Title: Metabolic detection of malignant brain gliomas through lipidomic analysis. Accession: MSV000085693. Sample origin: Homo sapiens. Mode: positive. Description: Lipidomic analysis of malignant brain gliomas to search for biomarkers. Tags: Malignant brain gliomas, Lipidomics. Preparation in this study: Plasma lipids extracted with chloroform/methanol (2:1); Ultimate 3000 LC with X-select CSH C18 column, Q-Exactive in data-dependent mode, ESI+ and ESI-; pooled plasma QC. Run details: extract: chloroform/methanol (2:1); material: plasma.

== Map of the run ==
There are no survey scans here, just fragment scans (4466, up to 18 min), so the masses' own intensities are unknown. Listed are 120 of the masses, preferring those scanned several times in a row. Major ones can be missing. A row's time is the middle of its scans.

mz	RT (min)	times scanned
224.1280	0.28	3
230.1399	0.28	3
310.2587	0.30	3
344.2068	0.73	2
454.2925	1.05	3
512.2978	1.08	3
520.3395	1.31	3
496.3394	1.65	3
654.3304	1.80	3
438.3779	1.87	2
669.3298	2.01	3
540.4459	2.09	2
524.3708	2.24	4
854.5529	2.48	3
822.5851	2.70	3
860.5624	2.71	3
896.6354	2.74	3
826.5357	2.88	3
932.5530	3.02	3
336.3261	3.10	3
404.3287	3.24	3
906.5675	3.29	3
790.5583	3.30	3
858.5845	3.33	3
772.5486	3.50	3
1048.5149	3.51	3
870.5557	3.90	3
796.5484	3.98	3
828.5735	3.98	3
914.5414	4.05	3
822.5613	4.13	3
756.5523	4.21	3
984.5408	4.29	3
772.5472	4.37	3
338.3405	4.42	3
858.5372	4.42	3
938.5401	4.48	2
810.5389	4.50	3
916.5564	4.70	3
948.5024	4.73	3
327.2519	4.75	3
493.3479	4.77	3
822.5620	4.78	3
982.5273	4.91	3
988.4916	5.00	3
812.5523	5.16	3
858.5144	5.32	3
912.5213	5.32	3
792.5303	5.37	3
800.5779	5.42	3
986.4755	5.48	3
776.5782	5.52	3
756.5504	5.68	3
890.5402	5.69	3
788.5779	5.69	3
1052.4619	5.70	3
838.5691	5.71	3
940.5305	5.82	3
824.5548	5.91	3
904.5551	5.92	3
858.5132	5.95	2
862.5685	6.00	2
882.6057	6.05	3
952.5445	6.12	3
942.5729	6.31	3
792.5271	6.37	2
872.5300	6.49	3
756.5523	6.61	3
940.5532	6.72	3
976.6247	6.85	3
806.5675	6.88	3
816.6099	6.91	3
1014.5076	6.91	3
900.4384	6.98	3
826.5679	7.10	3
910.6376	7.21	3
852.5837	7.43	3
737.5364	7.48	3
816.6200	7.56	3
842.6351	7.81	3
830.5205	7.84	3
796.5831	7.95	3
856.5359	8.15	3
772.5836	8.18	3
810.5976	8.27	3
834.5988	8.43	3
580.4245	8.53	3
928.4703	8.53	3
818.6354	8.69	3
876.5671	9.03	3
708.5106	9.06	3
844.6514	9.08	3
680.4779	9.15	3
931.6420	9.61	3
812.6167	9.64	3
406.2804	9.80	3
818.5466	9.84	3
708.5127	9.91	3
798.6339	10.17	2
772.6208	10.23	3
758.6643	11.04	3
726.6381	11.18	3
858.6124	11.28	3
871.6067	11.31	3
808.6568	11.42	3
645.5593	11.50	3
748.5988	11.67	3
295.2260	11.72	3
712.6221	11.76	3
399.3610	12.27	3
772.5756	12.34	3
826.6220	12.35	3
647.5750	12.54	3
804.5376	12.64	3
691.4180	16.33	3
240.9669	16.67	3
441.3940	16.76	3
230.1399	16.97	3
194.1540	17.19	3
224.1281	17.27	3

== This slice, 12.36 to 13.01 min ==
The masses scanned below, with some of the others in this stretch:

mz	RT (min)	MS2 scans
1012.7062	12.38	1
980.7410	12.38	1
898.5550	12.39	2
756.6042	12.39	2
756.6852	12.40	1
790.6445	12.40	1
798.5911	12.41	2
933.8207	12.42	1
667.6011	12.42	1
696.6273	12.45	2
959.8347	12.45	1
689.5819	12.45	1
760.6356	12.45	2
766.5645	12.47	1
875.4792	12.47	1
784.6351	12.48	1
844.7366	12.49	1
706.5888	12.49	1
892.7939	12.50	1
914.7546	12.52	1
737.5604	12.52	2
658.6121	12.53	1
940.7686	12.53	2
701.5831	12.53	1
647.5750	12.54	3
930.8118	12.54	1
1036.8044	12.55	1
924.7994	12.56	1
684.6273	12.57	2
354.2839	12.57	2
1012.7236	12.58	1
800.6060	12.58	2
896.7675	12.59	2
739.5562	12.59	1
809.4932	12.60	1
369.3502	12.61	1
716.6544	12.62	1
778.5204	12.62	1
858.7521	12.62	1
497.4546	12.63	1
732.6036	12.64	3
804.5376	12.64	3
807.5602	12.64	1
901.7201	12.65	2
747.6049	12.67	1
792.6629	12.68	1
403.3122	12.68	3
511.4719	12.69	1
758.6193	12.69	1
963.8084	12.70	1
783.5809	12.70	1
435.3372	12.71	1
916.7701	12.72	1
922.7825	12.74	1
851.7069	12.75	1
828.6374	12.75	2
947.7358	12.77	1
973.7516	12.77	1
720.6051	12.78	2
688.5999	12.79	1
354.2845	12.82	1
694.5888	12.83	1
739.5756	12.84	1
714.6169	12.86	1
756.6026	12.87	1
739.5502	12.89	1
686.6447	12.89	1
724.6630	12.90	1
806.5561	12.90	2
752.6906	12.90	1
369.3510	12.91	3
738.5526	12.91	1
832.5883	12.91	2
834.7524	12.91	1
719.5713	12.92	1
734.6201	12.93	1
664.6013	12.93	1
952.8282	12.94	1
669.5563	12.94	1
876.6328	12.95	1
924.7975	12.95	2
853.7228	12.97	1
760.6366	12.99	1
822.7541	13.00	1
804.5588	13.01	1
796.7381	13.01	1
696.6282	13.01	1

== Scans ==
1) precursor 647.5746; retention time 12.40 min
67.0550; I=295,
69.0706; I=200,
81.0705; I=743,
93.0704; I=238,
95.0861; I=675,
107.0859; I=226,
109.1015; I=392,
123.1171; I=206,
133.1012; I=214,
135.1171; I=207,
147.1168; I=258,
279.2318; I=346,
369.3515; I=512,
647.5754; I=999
Peaks explained: 95.0861 C7H11+, 81.0705 C6H9+. Tentatively the lipid CE 18:3 (C45H74O2, [M+H]+).

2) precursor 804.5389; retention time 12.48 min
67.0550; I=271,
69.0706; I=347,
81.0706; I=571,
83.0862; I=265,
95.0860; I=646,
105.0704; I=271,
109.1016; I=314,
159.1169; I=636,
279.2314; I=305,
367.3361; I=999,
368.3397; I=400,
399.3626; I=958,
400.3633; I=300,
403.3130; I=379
Fragments with one fitting formula: 159.1169 C12H15+, 109.1016 C8H13+, 95.0860 C7H11+, 81.0706 C6H9+, 69.0706 C5H9+.

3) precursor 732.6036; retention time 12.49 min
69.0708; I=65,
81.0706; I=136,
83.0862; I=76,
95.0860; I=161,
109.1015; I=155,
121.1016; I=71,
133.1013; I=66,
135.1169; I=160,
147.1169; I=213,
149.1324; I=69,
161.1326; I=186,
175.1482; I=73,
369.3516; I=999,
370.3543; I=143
Fragments with one fitting formula: 161.1326 C12H17+, 147.1169 C11H15+, 135.1169 C10H15+, 109.1015 C8H13+, 95.0860 C7H11+.

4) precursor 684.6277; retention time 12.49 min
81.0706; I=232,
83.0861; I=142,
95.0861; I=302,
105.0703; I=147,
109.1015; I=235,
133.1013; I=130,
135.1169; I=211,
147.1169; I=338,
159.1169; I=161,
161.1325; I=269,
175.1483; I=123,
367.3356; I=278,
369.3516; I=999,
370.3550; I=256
Peaks explained: 369.3516 C27H45+, 147.1169 C11H15+. C45H82NO3+; most likely C45H78O3 as [M+NH4]+. No structure assigned. Class: Steroids and steroid derivatives.

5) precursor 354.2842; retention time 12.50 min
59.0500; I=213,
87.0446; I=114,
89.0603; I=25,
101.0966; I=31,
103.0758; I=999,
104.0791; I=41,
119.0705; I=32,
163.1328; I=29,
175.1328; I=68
Assigned product ions: 103.0758 C5H11O2+, 59.0500 C3H7O+. C17H40NO6+; most likely C17H36O6 as [M+NH4]+. No structure assigned. Class: Organooxygen compounds.
Structure candidates for C17H36O6 [M+NH4]+, most likely first:
0.42 CCCCOCCOCCOCOCCOCCOCCCC
0.58 none of these

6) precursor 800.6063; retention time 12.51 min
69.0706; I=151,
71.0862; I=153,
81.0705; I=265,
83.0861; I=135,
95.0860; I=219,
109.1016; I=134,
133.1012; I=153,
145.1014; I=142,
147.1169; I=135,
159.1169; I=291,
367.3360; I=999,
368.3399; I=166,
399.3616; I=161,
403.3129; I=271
Fragments with one fitting formula: 159.1169 C12H15+, 133.1012 C10H13+, 95.0860 C7H11+, 81.0705 C6H9+, 71.0862 C5H11+.

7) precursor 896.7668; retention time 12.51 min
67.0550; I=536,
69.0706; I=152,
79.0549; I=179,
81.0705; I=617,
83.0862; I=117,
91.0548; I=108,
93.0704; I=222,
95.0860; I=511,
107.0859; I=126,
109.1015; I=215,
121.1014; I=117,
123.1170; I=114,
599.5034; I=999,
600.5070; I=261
Peaks explained: 599.5034 C39H67O4+, 81.0705 C6H9+. triacylglycerol; TG 54:6; C57H98O6; [M+NH4]+. Only the total of carbons and double bonds is known.

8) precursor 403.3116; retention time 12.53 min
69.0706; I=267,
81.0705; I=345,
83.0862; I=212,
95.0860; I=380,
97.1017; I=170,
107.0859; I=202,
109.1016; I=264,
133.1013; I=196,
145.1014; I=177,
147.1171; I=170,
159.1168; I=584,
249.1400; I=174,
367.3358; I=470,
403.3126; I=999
Losses from the precursor: HCl to 367.3358. Fragments with one fitting formula: 159.1168 C12H15+, 109.1016 C8H13+, 95.0860 C7H11+, 81.0705 C6H9+, 69.0706 C5H9+.

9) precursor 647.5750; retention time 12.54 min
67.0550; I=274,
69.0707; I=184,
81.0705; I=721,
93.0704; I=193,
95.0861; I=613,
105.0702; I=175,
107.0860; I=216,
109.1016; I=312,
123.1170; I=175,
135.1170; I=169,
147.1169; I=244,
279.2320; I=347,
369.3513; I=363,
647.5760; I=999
Assigned ions: 369.3513 C27H45+, 279.2320 C18H31O2+, 95.0861 C7H11+, 81.0705 C6H9+. Tentatively the lipid CE 18:3 (C45H74O2, [M+H]+).

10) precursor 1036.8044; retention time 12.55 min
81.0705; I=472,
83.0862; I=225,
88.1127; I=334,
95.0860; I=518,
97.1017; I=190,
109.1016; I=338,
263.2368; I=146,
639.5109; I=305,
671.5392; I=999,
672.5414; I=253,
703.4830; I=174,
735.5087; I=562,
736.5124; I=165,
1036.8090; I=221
Fragments with one fitting formula: 109.1016 C8H13+, 95.0860 C7H11+, 88.1127 C5H14N+, 83.0862 C6H11+, 81.0705 C6H9+.

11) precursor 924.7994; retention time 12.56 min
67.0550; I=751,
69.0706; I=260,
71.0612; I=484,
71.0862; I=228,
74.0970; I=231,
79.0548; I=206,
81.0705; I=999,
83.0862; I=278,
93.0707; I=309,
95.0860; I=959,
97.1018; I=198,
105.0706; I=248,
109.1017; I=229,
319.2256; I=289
Peaks explained: 319.2256 C20H31O3+, 95.0860 C7H11+, 93.0707 C7H9+, 83.0862 C6H11+, 81.0705 C6H9+, 67.0550 C5H7+. Best ion formula, uncertain: C59H106NO6+.

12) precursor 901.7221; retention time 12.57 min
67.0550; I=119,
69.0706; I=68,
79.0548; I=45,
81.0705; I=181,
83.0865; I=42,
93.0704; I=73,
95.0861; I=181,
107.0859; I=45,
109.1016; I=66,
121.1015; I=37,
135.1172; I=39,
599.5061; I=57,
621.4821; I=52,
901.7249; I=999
Appears at about the same time as scan 7, and together they fit one molecule, C57H98O6, as [M+NH4]+ there and [M+Na]+ here. The ion is then C57H98NaO6+.

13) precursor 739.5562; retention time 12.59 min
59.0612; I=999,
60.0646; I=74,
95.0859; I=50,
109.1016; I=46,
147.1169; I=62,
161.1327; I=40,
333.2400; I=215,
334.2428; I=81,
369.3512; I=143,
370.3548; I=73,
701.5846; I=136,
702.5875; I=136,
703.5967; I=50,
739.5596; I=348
Fragments with one fitting formula: 147.1169 C11H15+, 95.0859 C7H11+, 59.0612 C2H7N2+.

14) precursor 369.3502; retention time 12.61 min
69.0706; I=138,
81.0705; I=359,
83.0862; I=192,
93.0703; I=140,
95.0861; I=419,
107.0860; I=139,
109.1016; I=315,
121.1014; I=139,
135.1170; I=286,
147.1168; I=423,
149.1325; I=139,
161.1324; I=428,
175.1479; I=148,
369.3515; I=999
Peaks explained: 161.1324 C12H17+, 147.1168 C11H15+, 95.0861 C7H11+, 81.0705 C6H9+. The ion is C27H45+. Class: Steroids and steroid derivatives. Possibly formed in the source.

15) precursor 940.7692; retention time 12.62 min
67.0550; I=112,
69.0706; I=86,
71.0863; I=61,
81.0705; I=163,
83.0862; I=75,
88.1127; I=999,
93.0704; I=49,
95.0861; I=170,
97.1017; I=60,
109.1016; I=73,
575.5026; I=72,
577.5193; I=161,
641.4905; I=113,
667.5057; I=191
Fragments with one fitting formula: 95.0861 C7H11+, 88.1127 C5H14N+, 81.0705 C6H9+, 69.0706 C5H9+, 67.0550 C5H7+.

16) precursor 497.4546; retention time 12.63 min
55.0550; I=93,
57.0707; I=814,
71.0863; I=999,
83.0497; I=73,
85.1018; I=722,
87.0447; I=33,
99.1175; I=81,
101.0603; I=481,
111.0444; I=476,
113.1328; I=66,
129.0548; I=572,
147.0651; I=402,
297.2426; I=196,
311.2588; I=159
Fragments: 129.0548 C6H9O3+, 111.0444 C6H7O2+, 101.0603 C5H9O2+, 85.1018 C6H13+, 71.0863 C5H11+, 57.0707 C4H9+. The ion is C31H61O4+. Class: Fatty Acyls.

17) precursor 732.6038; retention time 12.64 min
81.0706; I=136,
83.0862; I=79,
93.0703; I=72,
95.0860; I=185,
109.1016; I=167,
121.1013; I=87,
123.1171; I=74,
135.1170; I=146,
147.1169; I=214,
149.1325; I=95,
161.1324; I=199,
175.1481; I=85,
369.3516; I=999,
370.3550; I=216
Fragments with one fitting formula: 147.1169 C11H15+, 135.1170 C10H15+, 109.1016 C8H13+, 95.0860 C7H11+, 81.0706 C6H9+.

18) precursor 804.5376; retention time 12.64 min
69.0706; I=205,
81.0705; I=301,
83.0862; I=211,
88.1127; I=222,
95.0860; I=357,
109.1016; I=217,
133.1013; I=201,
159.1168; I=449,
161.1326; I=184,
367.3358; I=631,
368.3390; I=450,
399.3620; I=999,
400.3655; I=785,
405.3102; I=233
Fragments with one fitting formula: 159.1168 C12H15+, 109.1016 C8H13+, 95.0860 C7H11+, 88.1127 C5H14N+, 81.0705 C6H9+.

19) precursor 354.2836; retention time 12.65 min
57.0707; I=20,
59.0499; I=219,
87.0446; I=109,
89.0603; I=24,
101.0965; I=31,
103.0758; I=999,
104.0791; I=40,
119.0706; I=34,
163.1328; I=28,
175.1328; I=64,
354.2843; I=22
Peaks explained: 103.0758 C5H11O2+, 59.0499 C3H7O+. C17H40NO6+; most likely C17H36O6 as [M+NH4]+. No structure assigned. Class: Organooxygen compounds.
Structure candidates for C17H36O6 [M+NH4]+, most likely first:
0.42 CCCCOCCOCCOCOCCOCCOCCCC
0.58 none of these

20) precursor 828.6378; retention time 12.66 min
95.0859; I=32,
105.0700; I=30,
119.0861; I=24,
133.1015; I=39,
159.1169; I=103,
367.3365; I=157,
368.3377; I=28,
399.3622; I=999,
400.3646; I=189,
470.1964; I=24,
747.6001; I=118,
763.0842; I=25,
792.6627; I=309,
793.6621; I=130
Losses from the precursor: HCl to 792.6627. Fragments with one fitting formula: 159.1169 C12H15+.

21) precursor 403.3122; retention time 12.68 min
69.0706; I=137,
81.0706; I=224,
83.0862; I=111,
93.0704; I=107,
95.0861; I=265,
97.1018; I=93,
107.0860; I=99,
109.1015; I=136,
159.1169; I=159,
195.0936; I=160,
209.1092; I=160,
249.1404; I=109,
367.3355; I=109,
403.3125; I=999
Losses from the precursor: HCl to 367.3355. Fragments with one fitting formula: 159.1169 C12H15+, 109.1015 C8H13+, 95.0861 C7H11+, 81.0706 C6H9+, 69.0706 C5H9+. Ranked ion formulas (unconfirmed): C27H44Cl+, score 0.08.

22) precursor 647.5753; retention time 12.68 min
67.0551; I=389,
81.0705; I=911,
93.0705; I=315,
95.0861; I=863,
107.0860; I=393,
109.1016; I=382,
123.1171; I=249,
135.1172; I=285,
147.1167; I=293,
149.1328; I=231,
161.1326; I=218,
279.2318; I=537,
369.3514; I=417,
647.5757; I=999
Fragment formulas: 369.3514 C27H45+, 279.2318 C18H31O2+, 107.0860 C8H11+, 95.0861 C7H11+, 81.0705 C6H9+, 67.0551 C5H7+. Tentatively the lipid CE 18:3 (C45H74O2, [M+H]+).

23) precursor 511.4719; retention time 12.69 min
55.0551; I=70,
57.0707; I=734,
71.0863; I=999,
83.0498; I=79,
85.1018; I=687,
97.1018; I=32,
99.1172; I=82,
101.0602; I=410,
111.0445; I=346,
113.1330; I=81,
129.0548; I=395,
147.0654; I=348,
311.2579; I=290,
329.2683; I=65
Peaks explained: 101.0602 C5H9O2+, 85.1018 C6H13+, 71.0863 C5H11+, 57.0707 C4H9+. The ion is C32H63O4+. Class: Fatty Acyls.

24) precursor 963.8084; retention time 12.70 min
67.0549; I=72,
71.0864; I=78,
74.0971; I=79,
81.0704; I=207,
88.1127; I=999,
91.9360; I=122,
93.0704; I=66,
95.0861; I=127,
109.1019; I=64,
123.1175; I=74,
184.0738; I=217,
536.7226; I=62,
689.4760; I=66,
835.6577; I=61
The ion is C61H107N2O6+. This ion alone may not settle the call.

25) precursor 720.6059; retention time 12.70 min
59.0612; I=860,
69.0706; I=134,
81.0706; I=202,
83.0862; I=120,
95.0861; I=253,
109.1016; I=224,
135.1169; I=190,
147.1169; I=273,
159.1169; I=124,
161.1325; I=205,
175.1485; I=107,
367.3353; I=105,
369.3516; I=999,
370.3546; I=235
Fragments with one fitting formula: 161.1325 C12H17+, 147.1169 C11H15+, 109.1016 C8H13+, 95.0861 C7H11+, 59.0612 C2H7N2+.

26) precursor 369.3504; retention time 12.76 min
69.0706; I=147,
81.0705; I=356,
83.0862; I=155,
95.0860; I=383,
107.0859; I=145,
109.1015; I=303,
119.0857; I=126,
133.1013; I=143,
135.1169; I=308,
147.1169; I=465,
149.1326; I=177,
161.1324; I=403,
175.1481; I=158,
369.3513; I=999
Assigned ions: 161.1324 C12H17+, 147.1169 C11H15+, 135.1169 C10H15+, 109.1015 C8H13+, 95.0860 C7H11+, 81.0705 C6H9+. The ion is C27H45+. Class: Steroids and steroid derivatives. Possibly formed in the source.

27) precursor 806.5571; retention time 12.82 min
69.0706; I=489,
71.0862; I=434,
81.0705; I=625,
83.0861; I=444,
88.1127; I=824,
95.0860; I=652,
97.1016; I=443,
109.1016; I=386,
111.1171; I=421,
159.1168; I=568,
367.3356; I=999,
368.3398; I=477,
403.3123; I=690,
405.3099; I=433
Fragments with one fitting formula: 95.0860 C7H11+, 88.1127 C5H14N+, 83.0861 C6H11+, 81.0705 C6H9+, 69.0706 C5H9+.

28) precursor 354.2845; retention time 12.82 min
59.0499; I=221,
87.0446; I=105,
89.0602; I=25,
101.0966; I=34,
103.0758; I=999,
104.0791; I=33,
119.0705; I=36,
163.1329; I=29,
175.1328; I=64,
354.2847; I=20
Assigned product ions: 103.0758 C5H11O2+, 59.0499 C3H7O+. C17H40NO6+; most likely C17H36O6 as [M+NH4]+. No structure assigned. Class: Organooxygen compounds.
Structure candidates for C17H36O6 [M+NH4]+, most likely first:
0.42 CCCCOCCOCCOCOCCOCCOCCCC
0.58 none of these

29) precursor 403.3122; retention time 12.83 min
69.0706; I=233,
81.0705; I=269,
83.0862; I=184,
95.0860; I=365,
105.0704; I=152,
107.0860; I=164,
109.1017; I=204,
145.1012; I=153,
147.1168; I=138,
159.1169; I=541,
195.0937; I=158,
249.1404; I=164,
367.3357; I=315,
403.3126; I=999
Losses from the precursor: HCl to 367.3357. Fragments with one fitting formula: 159.1169 C12H15+, 109.1017 C8H13+, 95.0860 C7H11+, 81.0705 C6H9+, 69.0706 C5H9+. Ranked ion formulas (unconfirmed): C27H44Cl+, score 0.08.

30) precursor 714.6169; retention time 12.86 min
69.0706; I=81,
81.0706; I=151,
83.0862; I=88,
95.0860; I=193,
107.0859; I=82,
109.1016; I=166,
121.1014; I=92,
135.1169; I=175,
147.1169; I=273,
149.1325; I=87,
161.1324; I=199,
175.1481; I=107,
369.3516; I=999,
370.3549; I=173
Fragment formulas: 369.3516 C27H45+, 147.1169 C11H15+. Level 3: CE 22:6 | C49H76O2 | [M+NH4]+.

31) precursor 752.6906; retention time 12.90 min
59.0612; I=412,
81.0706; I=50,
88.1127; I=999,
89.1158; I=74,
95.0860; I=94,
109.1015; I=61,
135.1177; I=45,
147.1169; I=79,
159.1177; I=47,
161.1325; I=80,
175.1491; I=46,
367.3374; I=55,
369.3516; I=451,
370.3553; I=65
Assigned ions: 369.3516 C27H45+, 161.1325 C12H17+, 95.0860 C7H11+. Best ion formula, uncertain: C50H90NO3+.

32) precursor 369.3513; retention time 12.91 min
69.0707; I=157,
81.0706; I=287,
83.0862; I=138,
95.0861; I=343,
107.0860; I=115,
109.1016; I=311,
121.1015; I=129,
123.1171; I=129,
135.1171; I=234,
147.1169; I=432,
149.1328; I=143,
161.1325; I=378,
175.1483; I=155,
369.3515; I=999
Peaks explained: 161.1325 C12H17+, 147.1169 C11H15+, 135.1171 C10H15+, 109.1016 C8H13+, 95.0861 C7H11+, 81.0706 C6H9+. The ion is C27H45+. Class: Steroids and steroid derivatives.

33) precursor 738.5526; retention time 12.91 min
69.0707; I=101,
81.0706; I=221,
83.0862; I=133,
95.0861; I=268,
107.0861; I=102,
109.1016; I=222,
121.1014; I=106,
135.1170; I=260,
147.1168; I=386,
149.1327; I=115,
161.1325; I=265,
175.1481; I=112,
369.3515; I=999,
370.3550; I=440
Fragments with one fitting formula: 161.1325 C12H17+, 147.1168 C11H15+, 135.1170 C10H15+, 109.1016 C8H13+, 95.0861 C7H11+.

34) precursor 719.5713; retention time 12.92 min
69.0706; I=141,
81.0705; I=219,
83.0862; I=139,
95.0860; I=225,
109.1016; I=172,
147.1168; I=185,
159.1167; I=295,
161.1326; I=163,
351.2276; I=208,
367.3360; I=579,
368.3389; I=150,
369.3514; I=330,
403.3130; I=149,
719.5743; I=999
Comes out with scan 30, and the two masses fit one molecule, C49H76O2, as [M+NH4]+ there and [M+Na]+ here. Tentatively the lipid CE 22:6 (C49H76O2, [M+Na]+). This ion alone may not settle the call.

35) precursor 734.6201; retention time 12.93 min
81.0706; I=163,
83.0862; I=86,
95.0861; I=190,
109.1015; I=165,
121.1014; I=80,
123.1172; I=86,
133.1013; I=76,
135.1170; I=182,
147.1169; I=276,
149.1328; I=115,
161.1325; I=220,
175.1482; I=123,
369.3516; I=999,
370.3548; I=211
Fragments with one fitting formula: 161.1325 C12H17+, 147.1169 C11H15+, 135.1170 C10H15+, 109.1015 C8H13+, 95.0861 C7H11+.

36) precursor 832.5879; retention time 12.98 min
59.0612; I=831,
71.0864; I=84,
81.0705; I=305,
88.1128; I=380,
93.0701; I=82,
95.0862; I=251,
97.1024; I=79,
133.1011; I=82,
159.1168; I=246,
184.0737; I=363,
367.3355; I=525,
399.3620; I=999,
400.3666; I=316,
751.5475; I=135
Fragments with one fitting formula: 159.1168 C12H15+, 95.0862 C7H11+, 88.1128 C5H14N+, 81.0705 C6H9+, 59.0612 C2H7N2+.

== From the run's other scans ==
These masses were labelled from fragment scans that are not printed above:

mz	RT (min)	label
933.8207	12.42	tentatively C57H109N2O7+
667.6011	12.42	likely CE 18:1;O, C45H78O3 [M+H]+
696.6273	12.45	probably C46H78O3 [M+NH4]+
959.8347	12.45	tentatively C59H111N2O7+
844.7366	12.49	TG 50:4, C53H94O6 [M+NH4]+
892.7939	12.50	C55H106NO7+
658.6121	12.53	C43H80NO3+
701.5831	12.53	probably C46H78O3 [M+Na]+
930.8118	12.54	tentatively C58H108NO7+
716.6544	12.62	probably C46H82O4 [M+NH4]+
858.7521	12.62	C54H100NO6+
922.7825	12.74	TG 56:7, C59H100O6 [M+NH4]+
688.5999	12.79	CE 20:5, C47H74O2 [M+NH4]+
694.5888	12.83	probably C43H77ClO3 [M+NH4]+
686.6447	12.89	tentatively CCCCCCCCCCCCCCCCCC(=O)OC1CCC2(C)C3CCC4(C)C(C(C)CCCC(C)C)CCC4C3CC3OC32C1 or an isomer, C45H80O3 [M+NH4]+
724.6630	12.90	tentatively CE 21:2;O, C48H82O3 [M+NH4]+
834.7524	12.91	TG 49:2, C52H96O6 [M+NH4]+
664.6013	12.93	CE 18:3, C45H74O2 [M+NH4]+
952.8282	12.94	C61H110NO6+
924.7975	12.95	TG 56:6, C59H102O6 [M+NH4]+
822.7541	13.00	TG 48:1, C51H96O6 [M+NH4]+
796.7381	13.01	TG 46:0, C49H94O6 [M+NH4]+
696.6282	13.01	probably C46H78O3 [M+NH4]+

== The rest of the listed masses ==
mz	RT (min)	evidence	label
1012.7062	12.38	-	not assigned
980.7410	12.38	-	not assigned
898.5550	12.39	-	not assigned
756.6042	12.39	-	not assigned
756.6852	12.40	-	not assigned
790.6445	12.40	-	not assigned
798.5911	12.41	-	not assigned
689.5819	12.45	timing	probably [M+Na]+ of the molecule that gives 667.6011 (likely CE 18:1;O)
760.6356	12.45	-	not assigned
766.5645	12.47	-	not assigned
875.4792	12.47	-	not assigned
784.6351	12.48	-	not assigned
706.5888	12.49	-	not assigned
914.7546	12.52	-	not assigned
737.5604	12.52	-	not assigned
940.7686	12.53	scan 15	not assigned
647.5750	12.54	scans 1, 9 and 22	tentatively CE 18:3, C45H74O2 [M+H]+
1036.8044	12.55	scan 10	not assigned
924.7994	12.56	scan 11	tentatively C59H106NO6+
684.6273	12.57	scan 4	probably C45H78O3 [M+NH4]+
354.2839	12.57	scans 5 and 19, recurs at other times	probably C17H36O6 [M+NH4]+ (perhaps background, or a peak's tail)
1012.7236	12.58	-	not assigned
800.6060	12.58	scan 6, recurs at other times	not assigned (perhaps background, or a peak's tail)
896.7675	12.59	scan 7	TG 54:6, C57H98O6 [M+NH4]+
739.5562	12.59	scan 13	not assigned
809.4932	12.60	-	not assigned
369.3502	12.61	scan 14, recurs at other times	C27H45+ (perhaps background, or a peak's tail)
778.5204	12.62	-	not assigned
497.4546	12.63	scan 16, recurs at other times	C31H61O4+ (perhaps background, or a peak's tail)
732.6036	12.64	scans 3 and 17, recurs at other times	not assigned (perhaps background, or a peak's tail)
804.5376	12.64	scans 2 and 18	not assigned
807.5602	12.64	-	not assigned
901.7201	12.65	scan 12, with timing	probably [M+Na]+ of the molecule that gives 896.7675 (TG 54:6)
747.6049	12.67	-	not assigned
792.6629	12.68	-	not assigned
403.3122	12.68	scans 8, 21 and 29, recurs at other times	not assigned (perhaps background, or a peak's tail)
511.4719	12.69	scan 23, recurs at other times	C32H63O4+ (perhaps background, or a peak's tail)
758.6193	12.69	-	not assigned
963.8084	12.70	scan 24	probably C61H107N2O6+
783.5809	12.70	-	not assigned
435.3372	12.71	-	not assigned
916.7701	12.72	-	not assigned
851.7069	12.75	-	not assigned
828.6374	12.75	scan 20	not assigned
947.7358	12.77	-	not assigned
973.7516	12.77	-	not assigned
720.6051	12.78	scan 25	not assigned
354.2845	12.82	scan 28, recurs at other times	probably C17H36O6 [M+NH4]+ (perhaps background, or a peak's tail)
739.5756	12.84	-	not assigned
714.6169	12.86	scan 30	CE 22:6, C49H76O2 [M+NH4]+
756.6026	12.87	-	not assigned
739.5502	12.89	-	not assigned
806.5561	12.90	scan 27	not assigned
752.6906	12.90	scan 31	tentatively C50H90NO3+
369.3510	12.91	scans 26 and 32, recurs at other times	C27H45+ (perhaps background, or a peak's tail)
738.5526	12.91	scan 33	not assigned
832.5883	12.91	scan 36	not assigned
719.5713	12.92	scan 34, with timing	probably [M+Na]+ of the molecule that gives 714.6169 (CE 22:6)
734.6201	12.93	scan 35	not assigned
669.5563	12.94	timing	probably [M+Na]+ of the molecule that gives 664.6013 (CE 18:3)
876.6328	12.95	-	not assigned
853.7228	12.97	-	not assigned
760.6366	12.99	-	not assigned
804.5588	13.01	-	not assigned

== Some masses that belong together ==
- At 12.42 min, 2 masses probably come from one molecule, likely CE 18:1;O (C45H78O3): 667.6011 [M+H]+ and 689.5819 [M+Na]+.
- At 12.59 min, 2 masses probably come from one molecule, TG 54:6 (C57H98O6): 896.7675 [M+NH4]+ and 901.7201 [M+Na]+.
- At 12.86 min, 2 masses probably come from one molecule, CE 22:6 (C49H76O2): 714.6169 [M+NH4]+ and 719.5713 [M+Na]+.
- At 12.93 min, 2 masses probably come from one molecule, CE 18:3 (C45H74O2): 664.6013 [M+NH4]+ and 669.5563 [M+Na]+.